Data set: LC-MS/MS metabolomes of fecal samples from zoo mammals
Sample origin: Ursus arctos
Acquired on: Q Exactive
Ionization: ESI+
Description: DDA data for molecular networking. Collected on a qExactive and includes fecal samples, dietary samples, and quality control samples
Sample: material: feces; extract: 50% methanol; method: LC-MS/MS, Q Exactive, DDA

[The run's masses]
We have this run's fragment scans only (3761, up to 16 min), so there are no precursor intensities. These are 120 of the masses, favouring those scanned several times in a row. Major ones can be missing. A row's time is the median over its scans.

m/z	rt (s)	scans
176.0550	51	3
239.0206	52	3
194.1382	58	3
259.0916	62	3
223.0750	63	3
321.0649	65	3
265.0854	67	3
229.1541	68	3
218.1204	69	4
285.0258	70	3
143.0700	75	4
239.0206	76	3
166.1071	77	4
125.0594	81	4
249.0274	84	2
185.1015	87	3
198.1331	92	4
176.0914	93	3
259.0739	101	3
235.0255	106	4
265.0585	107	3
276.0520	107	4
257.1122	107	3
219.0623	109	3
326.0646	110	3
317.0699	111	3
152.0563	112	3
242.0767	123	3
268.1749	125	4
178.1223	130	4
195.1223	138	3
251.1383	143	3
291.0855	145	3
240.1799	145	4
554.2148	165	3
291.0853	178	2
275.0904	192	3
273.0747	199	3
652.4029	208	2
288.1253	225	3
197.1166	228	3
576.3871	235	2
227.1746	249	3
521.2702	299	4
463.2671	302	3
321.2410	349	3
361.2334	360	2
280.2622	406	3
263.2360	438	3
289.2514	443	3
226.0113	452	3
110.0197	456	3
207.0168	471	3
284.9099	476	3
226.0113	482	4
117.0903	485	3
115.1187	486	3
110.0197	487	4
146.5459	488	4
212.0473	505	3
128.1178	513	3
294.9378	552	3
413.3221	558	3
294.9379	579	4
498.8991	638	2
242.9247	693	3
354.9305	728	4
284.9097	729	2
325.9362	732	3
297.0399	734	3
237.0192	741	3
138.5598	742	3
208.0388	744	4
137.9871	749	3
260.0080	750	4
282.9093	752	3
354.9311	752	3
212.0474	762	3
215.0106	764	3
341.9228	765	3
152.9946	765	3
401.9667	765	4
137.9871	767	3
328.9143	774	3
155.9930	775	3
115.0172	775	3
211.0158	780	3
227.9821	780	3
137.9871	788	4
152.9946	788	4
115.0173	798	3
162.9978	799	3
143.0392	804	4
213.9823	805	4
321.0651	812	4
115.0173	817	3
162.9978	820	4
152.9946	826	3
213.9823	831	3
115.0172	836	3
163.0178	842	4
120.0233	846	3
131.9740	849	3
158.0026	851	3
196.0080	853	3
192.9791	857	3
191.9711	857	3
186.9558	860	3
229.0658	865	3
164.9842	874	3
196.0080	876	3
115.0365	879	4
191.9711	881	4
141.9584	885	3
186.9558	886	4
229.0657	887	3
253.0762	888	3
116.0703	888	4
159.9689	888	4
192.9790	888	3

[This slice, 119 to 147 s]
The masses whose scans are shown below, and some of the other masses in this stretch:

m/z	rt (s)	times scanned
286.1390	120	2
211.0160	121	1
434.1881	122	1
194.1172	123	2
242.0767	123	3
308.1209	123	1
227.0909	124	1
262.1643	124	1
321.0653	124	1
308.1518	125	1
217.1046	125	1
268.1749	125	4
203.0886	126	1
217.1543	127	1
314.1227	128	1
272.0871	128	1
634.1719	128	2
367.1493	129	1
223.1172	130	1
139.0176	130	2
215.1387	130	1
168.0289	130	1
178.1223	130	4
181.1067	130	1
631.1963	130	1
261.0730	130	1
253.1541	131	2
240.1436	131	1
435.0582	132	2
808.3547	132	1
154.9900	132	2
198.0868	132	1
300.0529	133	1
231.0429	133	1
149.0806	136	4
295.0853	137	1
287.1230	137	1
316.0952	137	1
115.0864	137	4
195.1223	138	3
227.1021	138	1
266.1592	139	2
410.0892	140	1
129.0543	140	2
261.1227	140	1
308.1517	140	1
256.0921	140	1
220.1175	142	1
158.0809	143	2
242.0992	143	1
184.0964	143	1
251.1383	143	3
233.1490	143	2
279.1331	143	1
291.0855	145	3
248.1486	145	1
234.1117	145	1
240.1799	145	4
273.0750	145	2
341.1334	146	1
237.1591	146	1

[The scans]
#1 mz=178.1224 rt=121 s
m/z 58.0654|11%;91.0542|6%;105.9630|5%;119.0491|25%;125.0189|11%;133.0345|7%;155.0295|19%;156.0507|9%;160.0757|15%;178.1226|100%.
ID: Best ion formula, uncertain: C11H16NO+.

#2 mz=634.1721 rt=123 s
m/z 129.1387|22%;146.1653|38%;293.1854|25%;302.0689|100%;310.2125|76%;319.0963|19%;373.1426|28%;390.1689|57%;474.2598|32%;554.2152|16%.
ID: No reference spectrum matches. Formula: undetermined. By mass alone: 146.1653 C7H20N3+, 129.1387 C7H17N2+.

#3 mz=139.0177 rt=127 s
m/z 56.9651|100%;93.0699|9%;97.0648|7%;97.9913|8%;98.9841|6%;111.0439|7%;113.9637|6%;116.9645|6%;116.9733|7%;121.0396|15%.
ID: Probably not a sample metabolite as such: calcium adduct ion, CaC4H7N2O+. Confidence 0.92.

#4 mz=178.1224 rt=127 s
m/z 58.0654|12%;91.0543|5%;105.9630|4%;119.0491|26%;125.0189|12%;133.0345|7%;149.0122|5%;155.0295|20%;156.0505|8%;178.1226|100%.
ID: Best ion formula, uncertain: C11H16NO+.

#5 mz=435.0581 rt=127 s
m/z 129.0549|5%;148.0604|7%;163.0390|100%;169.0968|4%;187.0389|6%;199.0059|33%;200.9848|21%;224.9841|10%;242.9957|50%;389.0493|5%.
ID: Ion C16H19O12S+, likely [M+H]+ of C16H18O12S; structure open. Confidence 0.94. Likely class: Organooxygen compounds.
Assigned peaks:
- m/z 129.0549 C6H9O3+
- m/z 163.0390 C9H7O3+
- m/z 187.0389 C11H7O3+
- m/z 199.0059 C8H7O4S+
- m/z 200.9848 C7H5O5S+
- m/z 242.9957 C9H7O6S+

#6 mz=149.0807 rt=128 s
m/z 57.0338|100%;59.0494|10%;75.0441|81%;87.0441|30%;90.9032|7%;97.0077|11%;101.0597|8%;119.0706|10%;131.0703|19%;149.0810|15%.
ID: The ion is C6H13O4+. Confidence 0.99.
Assigned peaks:
- m/z 57.0338 C3H5O+
- m/z 59.0494 C3H7O+
- m/z 75.0441 C3H7O2+
- m/z 87.0441 C4H7O2+
- m/z 101.0597 C5H9O2+
- m/z 119.0706 C5H11O3+
- m/z 131.0703 C6H11O3+
- m/z 149.0810 precursor

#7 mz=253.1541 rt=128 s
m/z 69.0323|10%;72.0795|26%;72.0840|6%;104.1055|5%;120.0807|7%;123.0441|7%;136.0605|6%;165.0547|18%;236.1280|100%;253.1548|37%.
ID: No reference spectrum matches. Formula candidates: C13H21N2O3+ 0.86. Top candidate: [M+H]+ of C13H20N2O3. Assuming C13H21N2O3+: assigned ions: 236.1280 C13H18NO3+, 165.0547 C9H9O3+, 123.0441 C7H7O2+, 120.0807 C8H10N+. Mass differences fit NH3 to 236.1280.

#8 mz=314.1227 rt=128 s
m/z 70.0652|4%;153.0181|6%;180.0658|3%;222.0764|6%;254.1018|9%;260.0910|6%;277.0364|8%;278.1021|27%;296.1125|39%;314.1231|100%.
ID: Ion C14H20NO7+, likely [M+H]+ of C14H19NO7; structure open. Confidence 0.82.
Assigned peaks:
- m/z 70.0652 C4H8N+
- m/z 153.0181 C7H5O4+
- m/z 180.0658 C9H10NO3+
- m/z 222.0764 C11H12NO4+
- m/z 254.1018 C12H16NO5+
- m/z 260.0910 C14H14NO4+
- m/z 278.1021 C14H16NO5+
- m/z 296.1125 C14H18NO6+
- m/z 314.1231 precursor

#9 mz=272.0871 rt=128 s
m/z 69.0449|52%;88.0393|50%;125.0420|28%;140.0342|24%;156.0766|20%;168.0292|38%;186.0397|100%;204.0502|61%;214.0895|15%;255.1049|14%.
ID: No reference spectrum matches. Formula candidates: C10H14N3O6+ 0.85. Top candidate: [M+H]+ of C10H13N3O6. Assuming C10H14N3O6+: fragment formulas: 204.0502 C7H10NO6+, 186.0397 C7H8NO5+, 168.0292 C7H6NO4+, 156.0766 C6H10N3O2+, 140.0342 C6H6NO3+, 88.0393 C3H6NO2+, 69.0449 C3H5N2+.

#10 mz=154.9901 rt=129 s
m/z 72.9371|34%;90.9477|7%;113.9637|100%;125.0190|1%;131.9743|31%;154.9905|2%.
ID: Likely inorganic or metal-containing ion. Confidence 0.80.

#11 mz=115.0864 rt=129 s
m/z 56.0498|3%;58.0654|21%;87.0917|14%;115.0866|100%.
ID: Tentatively 1,3-Dimethyl-2-imidazolidinone, CN1CCN(C)C1=O (C5H10N2O, [M+H]+). Confidence 0.68.
Chance of each structure for C5H10N2O [M+H]+:
- 1,3-Dimethyl-2-imidazolidinone, CN1CCN(C)C1=O 68%
- 1-methylpiperazin-2-one, CN1CCNCC1=O 7%
- none of these 25%
Assigned peaks:
- m/z 56.0498 C3H6N+
- m/z 58.0654 C3H8N+
- m/z 87.0917 C4H11N2+
- m/z 115.0866 precursor

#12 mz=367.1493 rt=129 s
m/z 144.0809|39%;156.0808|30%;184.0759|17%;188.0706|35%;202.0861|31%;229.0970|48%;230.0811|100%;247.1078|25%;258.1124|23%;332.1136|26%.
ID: Likely 1-beta-D-Glucopyranosyl-L-tryptophan, NC(Cc1cn(C2OC(CO)C(O)C(O)C2O)c2ccccc12)C(=O)O or a close isomer (C17H22N2O7, [M+H]+). Confidence 0.75.
Assigned peaks:
- m/z 144.0809 C10H10N+
- m/z 156.0808 C11H10N+
- m/z 184.0759 C12H10NO+
- m/z 188.0706 C11H10NO2+
- m/z 202.0861 C12H12NO2+
- m/z 229.0970 C13H13N2O2+
- m/z 230.0811 C13H12NO3+
- m/z 247.1078 C13H15N2O3+
- m/z 258.1124 C15H16NO3+
- m/z 332.1136 C17H18NO6+

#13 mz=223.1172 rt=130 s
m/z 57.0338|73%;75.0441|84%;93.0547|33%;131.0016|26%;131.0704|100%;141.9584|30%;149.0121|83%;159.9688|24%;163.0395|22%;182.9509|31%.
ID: Best ion formula, uncertain: C9H19O6+. This spectrum alone may not be enough to confirm it.

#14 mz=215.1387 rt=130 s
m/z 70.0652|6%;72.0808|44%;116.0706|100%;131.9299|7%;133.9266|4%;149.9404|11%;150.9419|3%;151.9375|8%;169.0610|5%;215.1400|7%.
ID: Level 2: Valylproline | C10H18N2O3 | [M+H]+ | CC(C)C(N)C(=O)N1CCCC1C(=O)O. (Organic acids and derivatives > Carboxylic acids and derivatives).
Assigned peaks:
- m/z 70.0652 C4H8N+ pyrrolinium (proline/pyrrolidine immonium)
- m/z 72.0808 C4H10N+ valine immonium
- m/z 116.0706 C5H10NO2+
- m/z 215.1400 precursor

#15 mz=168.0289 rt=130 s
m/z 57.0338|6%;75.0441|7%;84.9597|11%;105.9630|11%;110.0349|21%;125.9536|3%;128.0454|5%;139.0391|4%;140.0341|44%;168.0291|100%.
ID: Ion C7H6NO4+, likely [M+H]+ of C7H5NO4; structure open.

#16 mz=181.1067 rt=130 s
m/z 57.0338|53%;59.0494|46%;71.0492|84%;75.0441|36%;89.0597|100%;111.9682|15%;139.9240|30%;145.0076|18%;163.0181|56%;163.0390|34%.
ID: Ion C7H17O5+, likely [M+H]+ of C7H16O5; structure open. Confidence 0.97. Likely class: Glycerolipids.
Chance of each structure for C7H16O5 [M+H]+:
- 3-(2-hydroxy-3-methoxypropoxy)propane-1,2-diol, COCC(O)COCC(O)CO 16%
- 3-[(2S)-3-hydroxy-2-methoxypropoxy]propane-1,2-diol, COC(CO)COCC(O)CO 12%
- COCC(CO)OC(CO)CO (in silico) 5%
- 2-(2-hydroxy-3-methoxypropoxy)propane-1,3-diol, COCC(O)COC(CO)CO 4%
- none of these 63%
Assigned peaks:
- m/z 57.0338 C3H5O+
- m/z 59.0494 C3H7O+
- m/z 71.0492 C4H7O+
- m/z 75.0441 C3H7O2+
- m/z 89.0597 C4H9O2+

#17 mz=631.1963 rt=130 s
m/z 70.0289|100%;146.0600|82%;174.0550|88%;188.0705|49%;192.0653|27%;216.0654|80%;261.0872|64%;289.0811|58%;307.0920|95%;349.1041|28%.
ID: Tentatively O=C(O)CC(NC(=O)CC1C(=O)N(C2OC(CO)C(OC3OC(CO)C(O)C(O)C3O)C(O)C2O)c2ccccc21)C(=O)O or a related isomer (C26H34N2O16, [M+H]+). Confidence 0.51.
Chance of each structure for C26H34N2O16 [M+H]+:
- O=C(O)CC(NC(=O)CC1C(=O)N(C2OC(CO)C(OC3OC(CO)C(O)C(O)C3O)C(O)C2O)c2ccccc21)C(=O)O 35%
- none of these 65%
Assigned peaks:
- m/z 70.0289 C3H4NO+
- m/z 146.0600 C9H8NO+
- m/z 174.0550 C10H8NO2+
- m/z 188.0705 C11H10NO2+
- m/z 192.0653 C10H10NO3+
- m/z 216.0654 C12H10NO3+
- m/z 261.0872 C13H13N2O4+
- m/z 289.0811 C14H13N2O5+
- m/z 307.0920 C14H15N2O6+
- m/z 349.1041 C16H17N2O7+

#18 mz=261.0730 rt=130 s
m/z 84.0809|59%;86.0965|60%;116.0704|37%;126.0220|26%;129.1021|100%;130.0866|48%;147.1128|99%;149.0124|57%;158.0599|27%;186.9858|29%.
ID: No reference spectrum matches. Formula: undetermined. By mass alone: 130.0866 C6H12NO2+, 129.1021 C6H13N2O+, 116.0704 C5H10NO2+, 86.0965 C5H12N+, 84.0809 C5H10N+. Possible markers: 86.0965 (leucine or isoleucine immonium), 84.0809 (lysine or pipecolate immonium).

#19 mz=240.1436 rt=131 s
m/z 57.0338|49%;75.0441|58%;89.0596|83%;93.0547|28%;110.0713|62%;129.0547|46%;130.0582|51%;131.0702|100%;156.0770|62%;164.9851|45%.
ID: Best ion formula, uncertain: C9H22NO6+. Confidence 0.72.
Assigned peaks:
- m/z 57.0338 C3H5O+
- m/z 75.0441 C3H7O2+
- m/z 89.0596 C4H9O2+
- m/z 93.0547 C3H9O3+
- m/z 129.0547 C6H9O3+
- m/z 131.0702 C6H11O3+

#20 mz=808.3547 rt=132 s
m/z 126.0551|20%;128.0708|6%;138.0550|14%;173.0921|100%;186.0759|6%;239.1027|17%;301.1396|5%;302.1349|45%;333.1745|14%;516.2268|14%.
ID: Tentatively CC(=O)NC1C(O)OC(CO)C(O)C1OC(C)C(=O)NC(C)C(=O)NC(CCC(=O)NC(CCCC(N)C(=O)O)C(=O)NC(C)C(=O)NC(C)C(=O)O)C(=O)O or a related isomer (C32H53N7O17, [M+H]+). Confidence 0.60.
Assigned peaks:
- m/z 126.0551 C6H8NO2+
- m/z 128.0708 C6H10NO2+
- m/z 138.0550 C7H8NO2+
- m/z 173.0921 C7H13N2O3+
- m/z 186.0759 C8H12NO4+
- m/z 239.1027 C11H15N2O4+
- m/z 301.1396 C13H21N2O6+
- m/z 333.1745 C11H23N7O5+•

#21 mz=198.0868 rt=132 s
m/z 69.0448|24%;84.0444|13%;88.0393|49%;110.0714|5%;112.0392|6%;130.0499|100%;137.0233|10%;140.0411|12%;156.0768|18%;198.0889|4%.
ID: Ion C8H12N3O3+, likely [M+H]+ of C8H11N3O3; structure open. Confidence 0.87. Likely class: Carboxylic acids and derivatives.
Chance of each structure for C8H11N3O3 [M+H]+:
- 2-acetamido-3-pyrazol-1-ylpropanoic acid, CC(=O)NC(Cn1cccn1)C(=O)O (in silico) 11%
- none of these 89%
Assigned peaks:
- m/z 69.0448 C3H5N2+
- m/z 84.0444 C4H6NO+
- m/z 88.0393 C3H6NO2+
- m/z 110.0714 C5H8N3+
- m/z 112.0392 C5H6NO2+
- m/z 130.0499 C5H8NO3+
- m/z 137.0233 C7H5O3+
- m/z 156.0768 C6H10N3O2+
- m/z 198.0889 precursor

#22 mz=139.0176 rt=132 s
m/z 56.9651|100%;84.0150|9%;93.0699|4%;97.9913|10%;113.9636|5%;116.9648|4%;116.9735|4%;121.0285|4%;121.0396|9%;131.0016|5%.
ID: Probably not a sample metabolite as such: calcium adduct ion, CaC4H7N2O+. Confidence 0.92.

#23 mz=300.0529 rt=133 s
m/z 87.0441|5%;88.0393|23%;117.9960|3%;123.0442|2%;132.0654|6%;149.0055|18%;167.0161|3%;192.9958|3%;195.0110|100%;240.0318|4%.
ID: Ion C12H14NO6S+, likely [M+H]+ of C12H13NO6S; structure open. Confidence 0.81.
Chance of each structure for C12H13NO6S [M+H]+:
- NC(CSc1c(C=CC(=O)O)ccc(O)c1O)C(=O)O 28%
- NC(CSC(=Cc1ccc(O)c(O)c1)C(=O)O)C(=O)O (in silico) 7%
- none of these 65%
Assigned peaks:
- m/z 87.0441 C4H7O2+
- m/z 88.0393 C3H6NO2+
- m/z 132.0654 C5H10NO3+
- m/z 149.0055 C8H5OS+
- m/z 195.0110 C9H7O3S+

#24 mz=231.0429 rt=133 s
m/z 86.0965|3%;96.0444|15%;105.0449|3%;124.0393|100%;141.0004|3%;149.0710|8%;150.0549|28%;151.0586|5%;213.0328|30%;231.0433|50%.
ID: Ion C8H11N2O4S+, likely [M+H]+ of C8H10N2O4S; structure open. Confidence 0.96.
Chance of each structure for C8H10N2O4S [M+H]+:
- O=C(NCCS(=O)(=O)O)c1ccccn1 (in silico) 22%
- none of these 78%
Assigned peaks:
- m/z 96.0444 C5H6NO+
- m/z 124.0393 C6H6NO2+
- m/z 149.0710 C8H9N2O+
- m/z 150.0549 C8H8NO2+
- m/z 213.0328 C8H9N2O3S+
- m/z 231.0433 precursor

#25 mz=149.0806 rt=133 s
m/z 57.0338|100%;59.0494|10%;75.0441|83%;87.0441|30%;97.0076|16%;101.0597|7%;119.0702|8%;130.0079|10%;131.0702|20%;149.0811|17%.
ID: The ion is C6H13O4+. Confidence 0.99.
Assigned peaks:
- m/z 57.0338 C3H5O+
- m/z 59.0494 C3H7O+
- m/z 75.0441 C3H7O2+
- m/z 87.0441 C4H7O2+
- m/z 101.0597 C5H9O2+
- m/z 119.0702 C5H11O3+
- m/z 131.0702 C6H11O3+
- m/z 149.0811 precursor

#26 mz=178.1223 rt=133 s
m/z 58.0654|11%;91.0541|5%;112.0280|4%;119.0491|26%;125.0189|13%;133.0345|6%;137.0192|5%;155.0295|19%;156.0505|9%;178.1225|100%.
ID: Best ion formula, uncertain: C11H16NO+.

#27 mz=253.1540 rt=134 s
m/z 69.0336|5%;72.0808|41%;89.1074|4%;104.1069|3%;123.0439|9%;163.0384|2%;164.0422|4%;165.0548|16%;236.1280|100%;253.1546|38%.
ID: [M+H]+ of C13H20N2O3, probably N-(4-aminobutyl)-3-(3,4-dihydroxyphenyl)propanimidic acid, NCCCCNC(=O)CCc1ccc(O)c(O)c1. Confidence 0.76. Likely class: Phenols.
Chance of each structure for C13H20N2O3 [M+H]+:
- N-(4-aminobutyl)-3-(3,4-dihydroxyphenyl)propanimidic acid, NCCCCNC(=O)CCc1ccc(O)c(O)c1 76%
- none of these 24%
Assigned peaks:
- m/z 69.0336 C4H5O+
- m/z 72.0808 C4H10N+
- m/z 123.0439 C7H7O2+
- m/z 165.0548 C9H9O3+
- m/z 236.1280 C13H18NO3+
- m/z 253.1546 precursor

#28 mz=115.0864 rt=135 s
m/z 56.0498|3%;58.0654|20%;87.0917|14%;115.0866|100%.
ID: Tentatively 1,3-Dimethyl-2-imidazolidinone, CN1CCN(C)C1=O (C5H10N2O, [M+H]+). Confidence 0.68.
Chance of each structure for C5H10N2O [M+H]+:
- 1,3-Dimethyl-2-imidazolidinone, CN1CCN(C)C1=O 68%
- 1-methylpiperazin-2-one, CN1CCNCC1=O 7%
- none of these 25%
Assigned peaks:
- m/z 56.0498 C3H6N+
- m/z 58.0654 C3H8N+
- m/z 87.0917 C4H11N2+
- m/z 115.0866 precursor

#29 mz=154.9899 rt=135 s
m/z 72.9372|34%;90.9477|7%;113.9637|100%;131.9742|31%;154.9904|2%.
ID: Likely inorganic or metal-containing ion. Confidence 0.80.

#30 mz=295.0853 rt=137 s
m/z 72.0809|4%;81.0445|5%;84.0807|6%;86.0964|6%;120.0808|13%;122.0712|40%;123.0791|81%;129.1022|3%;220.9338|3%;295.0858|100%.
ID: Ion C12H15N4O3S+, likely [M+H]+ of C12H14N4O3S; structure open. Confidence 0.71.
Chance of each structure for C12H14N4O3S [M+H]+:
- Cc1ncc(Cn2c(C)c(CC(=O)O)sc2=O)c(N)n1 (in silico) 13%
- none of these 87%
Assigned peaks:
- m/z 72.0809 C4H10N+
- m/z 81.0445 C4H5N2+
- m/z 84.0807 C5H10N+
- m/z 120.0808 C8H10N+
- m/z 122.0712 C6H8N3+
- m/z 123.0791 C6H9N3+•
- m/z 295.0858 precursor

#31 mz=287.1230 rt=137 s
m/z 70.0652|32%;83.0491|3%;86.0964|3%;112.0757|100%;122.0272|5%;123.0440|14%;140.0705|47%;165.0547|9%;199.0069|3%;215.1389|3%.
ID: Ion C12H19N2O6+, likely [M+H]+ of C12H18N2O6; structure open. Confidence 0.97. Likely class: Carboxylic acids and derivatives.
Chance of each structure for C12H18N2O6 [M+H]+:
- CC(=O)N1CCCC1C(=O)NC(CCC(=O)O)C(=O)O (in silico) 10%
- none of these 90%
Assigned peaks:
- m/z 70.0652 C4H8N+
- m/z 112.0757 C6H10NO+
- m/z 123.0440 C7H7O2+
- m/z 140.0705 C7H10NO2+
- m/z 165.0547 C9H9O3+

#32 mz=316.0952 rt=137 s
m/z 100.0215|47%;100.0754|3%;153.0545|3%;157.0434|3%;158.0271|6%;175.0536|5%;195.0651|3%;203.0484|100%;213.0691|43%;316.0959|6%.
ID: Ion C12H18N3O5S+, likely [M+H]+ of C12H17N3O5S; structure open. Confidence 0.95. Likely class: Carboxylic acids and derivatives.
Assigned peaks:
- m/z 100.0215 C4H6NS+
- m/z 158.0271 C6H8NO2S+
- m/z 175.0536 C6H11N2O2S+
- m/z 203.0484 C7H11N2O3S+
- m/z 213.0691 C9H13N2O2S+
- m/z 316.0959 precursor

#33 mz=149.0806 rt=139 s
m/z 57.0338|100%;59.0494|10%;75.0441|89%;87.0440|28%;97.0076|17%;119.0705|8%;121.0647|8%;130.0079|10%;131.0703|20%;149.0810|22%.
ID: The ion is C6H13O4+. Confidence 0.99.
Assigned peaks:
- m/z 57.0338 C3H5O+
- m/z 59.0494 C3H7O+
- m/z 75.0441 C3H7O2+
- m/z 87.0440 C4H7O2+
- m/z 119.0705 C5H11O3+
- m/z 131.0703 C6H11O3+
- m/z 149.0810 precursor

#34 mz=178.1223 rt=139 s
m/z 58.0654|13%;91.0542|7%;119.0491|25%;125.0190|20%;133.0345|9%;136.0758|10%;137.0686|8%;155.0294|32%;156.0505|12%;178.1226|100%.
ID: Best ion formula, uncertain: C11H16NO+.

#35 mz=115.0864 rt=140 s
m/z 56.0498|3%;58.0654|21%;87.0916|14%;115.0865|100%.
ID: Tentatively 1,3-Dimethyl-2-imidazolidinone, CN1CCN(C)C1=O (C5H10N2O, [M+H]+). Confidence 0.68.
Chance of each structure for C5H10N2O [M+H]+:
- 1,3-Dimethyl-2-imidazolidinone, CN1CCN(C)C1=O 68%
- 1-methylpiperazin-2-one, CN1CCNCC1=O 7%
- none of these 25%
Assigned peaks:
- m/z 56.0498 C3H6N+
- m/z 58.0654 C3H8N+
- m/z 87.0916 C4H11N2+
- m/z 115.0865 precursor

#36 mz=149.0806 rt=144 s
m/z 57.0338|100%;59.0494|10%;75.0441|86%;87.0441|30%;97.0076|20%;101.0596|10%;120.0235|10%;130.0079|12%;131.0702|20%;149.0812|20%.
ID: The ion is C6H13O4+. Confidence 0.99.
Assigned peaks:
- m/z 57.0338 C3H5O+
- m/z 59.0494 C3H7O+
- m/z 75.0441 C3H7O2+
- m/z 87.0441 C4H7O2+
- m/z 101.0596 C5H9O2+
- m/z 131.0702 C6H11O3+
- m/z 149.0812 precursor

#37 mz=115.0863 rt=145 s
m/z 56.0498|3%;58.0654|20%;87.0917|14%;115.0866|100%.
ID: Tentatively 1,3-Dimethyl-2-imidazolidinone, CN1CCN(C)C1=O (C5H10N2O, [M+H]+). Confidence 0.68.
Chance of each structure for C5H10N2O [M+H]+:
- 1,3-Dimethyl-2-imidazolidinone, CN1CCN(C)C1=O 68%
- 1-methylpiperazin-2-one, CN1CCNCC1=O 7%
- none of these 25%
Assigned peaks:
- m/z 56.0498 C3H6N+
- m/z 58.0654 C3H8N+
- m/z 87.0917 C4H11N2+
- m/z 115.0866 precursor

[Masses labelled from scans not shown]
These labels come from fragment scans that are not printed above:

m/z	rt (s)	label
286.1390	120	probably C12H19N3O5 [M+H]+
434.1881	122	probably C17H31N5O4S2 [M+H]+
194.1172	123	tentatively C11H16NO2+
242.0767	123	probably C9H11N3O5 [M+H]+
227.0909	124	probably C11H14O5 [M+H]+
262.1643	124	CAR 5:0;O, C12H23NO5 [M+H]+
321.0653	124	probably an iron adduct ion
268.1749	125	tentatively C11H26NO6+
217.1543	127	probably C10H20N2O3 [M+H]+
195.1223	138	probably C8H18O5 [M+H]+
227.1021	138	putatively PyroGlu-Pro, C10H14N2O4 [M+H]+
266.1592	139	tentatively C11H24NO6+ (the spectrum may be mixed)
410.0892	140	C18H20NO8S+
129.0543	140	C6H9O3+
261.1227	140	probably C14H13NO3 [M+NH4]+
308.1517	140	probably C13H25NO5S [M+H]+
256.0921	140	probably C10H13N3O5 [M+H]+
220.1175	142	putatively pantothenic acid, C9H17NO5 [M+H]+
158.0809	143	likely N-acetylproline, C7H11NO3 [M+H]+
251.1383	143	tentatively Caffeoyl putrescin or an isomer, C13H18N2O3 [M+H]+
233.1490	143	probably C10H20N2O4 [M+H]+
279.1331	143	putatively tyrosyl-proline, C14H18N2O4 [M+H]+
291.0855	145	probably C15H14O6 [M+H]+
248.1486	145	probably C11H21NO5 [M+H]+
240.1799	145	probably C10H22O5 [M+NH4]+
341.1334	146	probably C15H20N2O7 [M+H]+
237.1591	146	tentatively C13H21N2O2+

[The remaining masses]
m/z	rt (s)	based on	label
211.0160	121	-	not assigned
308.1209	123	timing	probably [M+Na]+ of the molecule that gives 286.1390 (C12H19N3O5)
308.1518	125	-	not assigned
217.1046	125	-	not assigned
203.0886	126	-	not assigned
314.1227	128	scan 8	probably C14H19NO7 [M+H]+
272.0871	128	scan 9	not assigned
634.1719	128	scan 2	not assigned
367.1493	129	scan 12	likely 1-beta-D-Glucopyranosyl-L-tryptophan or an isomer, C17H22N2O7 [M+H]+
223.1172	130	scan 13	tentatively C9H19O6+
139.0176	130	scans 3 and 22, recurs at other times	probably a calcium adduct ion (perhaps background, or a peak's tail)
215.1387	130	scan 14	putatively Valylproline, C10H18N2O3 [M+H]+
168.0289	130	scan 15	probably C7H5NO4 [M+H]+
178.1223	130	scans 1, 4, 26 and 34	tentatively C11H16NO+
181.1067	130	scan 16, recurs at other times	probably C7H16O5 [M+H]+ (perhaps background, or a peak's tail)
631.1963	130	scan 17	tentatively O=C(O)CC(NC(=O)CC1C(=O)N(C2OC(CO)C(OC3OC(CO)C(O)C(O)C3O)C(O)C2O)c2ccccc21)C(=O)O or an isomer, C26H34N2O16 [M+H]+
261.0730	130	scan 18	not assigned
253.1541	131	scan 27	likely N-(4-aminobutyl)-3-(3,4-dihydroxyphenyl)propanimidic acid, C13H20N2O3 [M+H]+
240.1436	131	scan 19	tentatively C9H22NO6+
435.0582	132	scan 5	probably C16H18O12S [M+H]+
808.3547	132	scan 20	tentatively CC(=O)NC1C(O)OC(CO)C(O)C1OC(C)C(=O)NC(C)C(=O)NC(CCC(=O)NC(CCCC(N)C(=O)O)C(=O)NC(C)C(=O)NC(C)C(=O)O)C(=O)O or an isomer, C32H53N7O17 [M+H]+
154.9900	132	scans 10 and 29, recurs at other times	probably an inorganic or metal-containing ion (perhaps background, or a peak's tail)
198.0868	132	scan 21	probably C8H11N3O3 [M+H]+
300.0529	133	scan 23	probably C12H13NO6S [M+H]+
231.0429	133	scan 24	probably C8H10N2O4S [M+H]+
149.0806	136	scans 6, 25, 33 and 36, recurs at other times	C6H13O4+ (perhaps background, or a peak's tail)
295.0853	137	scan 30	probably C12H14N4O3S [M+H]+
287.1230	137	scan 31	probably C12H18N2O6 [M+H]+
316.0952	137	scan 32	probably C12H17N3O5S [M+H]+
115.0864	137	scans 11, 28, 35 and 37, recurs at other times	tentatively 1,3-Dimethyl-2-imidazolidinone, C5H10N2O [M+H]+ (perhaps background, or a peak's tail)
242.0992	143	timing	probably [M+Na]+ of the molecule that gives 220.1175 (putatively pantothenic acid)
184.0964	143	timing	probably [M+H-2H2O]+ of the molecule that gives 220.1175 (putatively pantothenic acid)
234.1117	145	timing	probably [M+H-NH3]+ of the molecule that gives 251.1383 (tentatively Caffeoyl putrescin or an isomer)
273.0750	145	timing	probably [M+H-H2O]+ of the molecule that gives 291.0855 (C15H14O6)

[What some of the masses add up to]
- At 120 s, 2 masses probably come from one molecule, C12H19N3O5: 286.1390 [M+H]+ and 308.1209 [M+Na]+.
- At 142 s, 3 masses probably come from one molecule, putatively pantothenic acid (C9H17NO5): 220.1175 [M+H]+, 242.0992 [M+Na]+ and 184.0964 [M+H-2H2O]+.
- At 143 s, 2 masses probably come from one molecule, tentatively Caffeoyl putrescin or an isomer (C13H18N2O3): 251.1383 [M+H]+ and 234.1117 [M+H-NH3]+.
- At 145 s, 2 masses probably come from one molecule, C15H14O6: 291.0855 [M+H]+ and 273.0750 [M+H-H2O]+.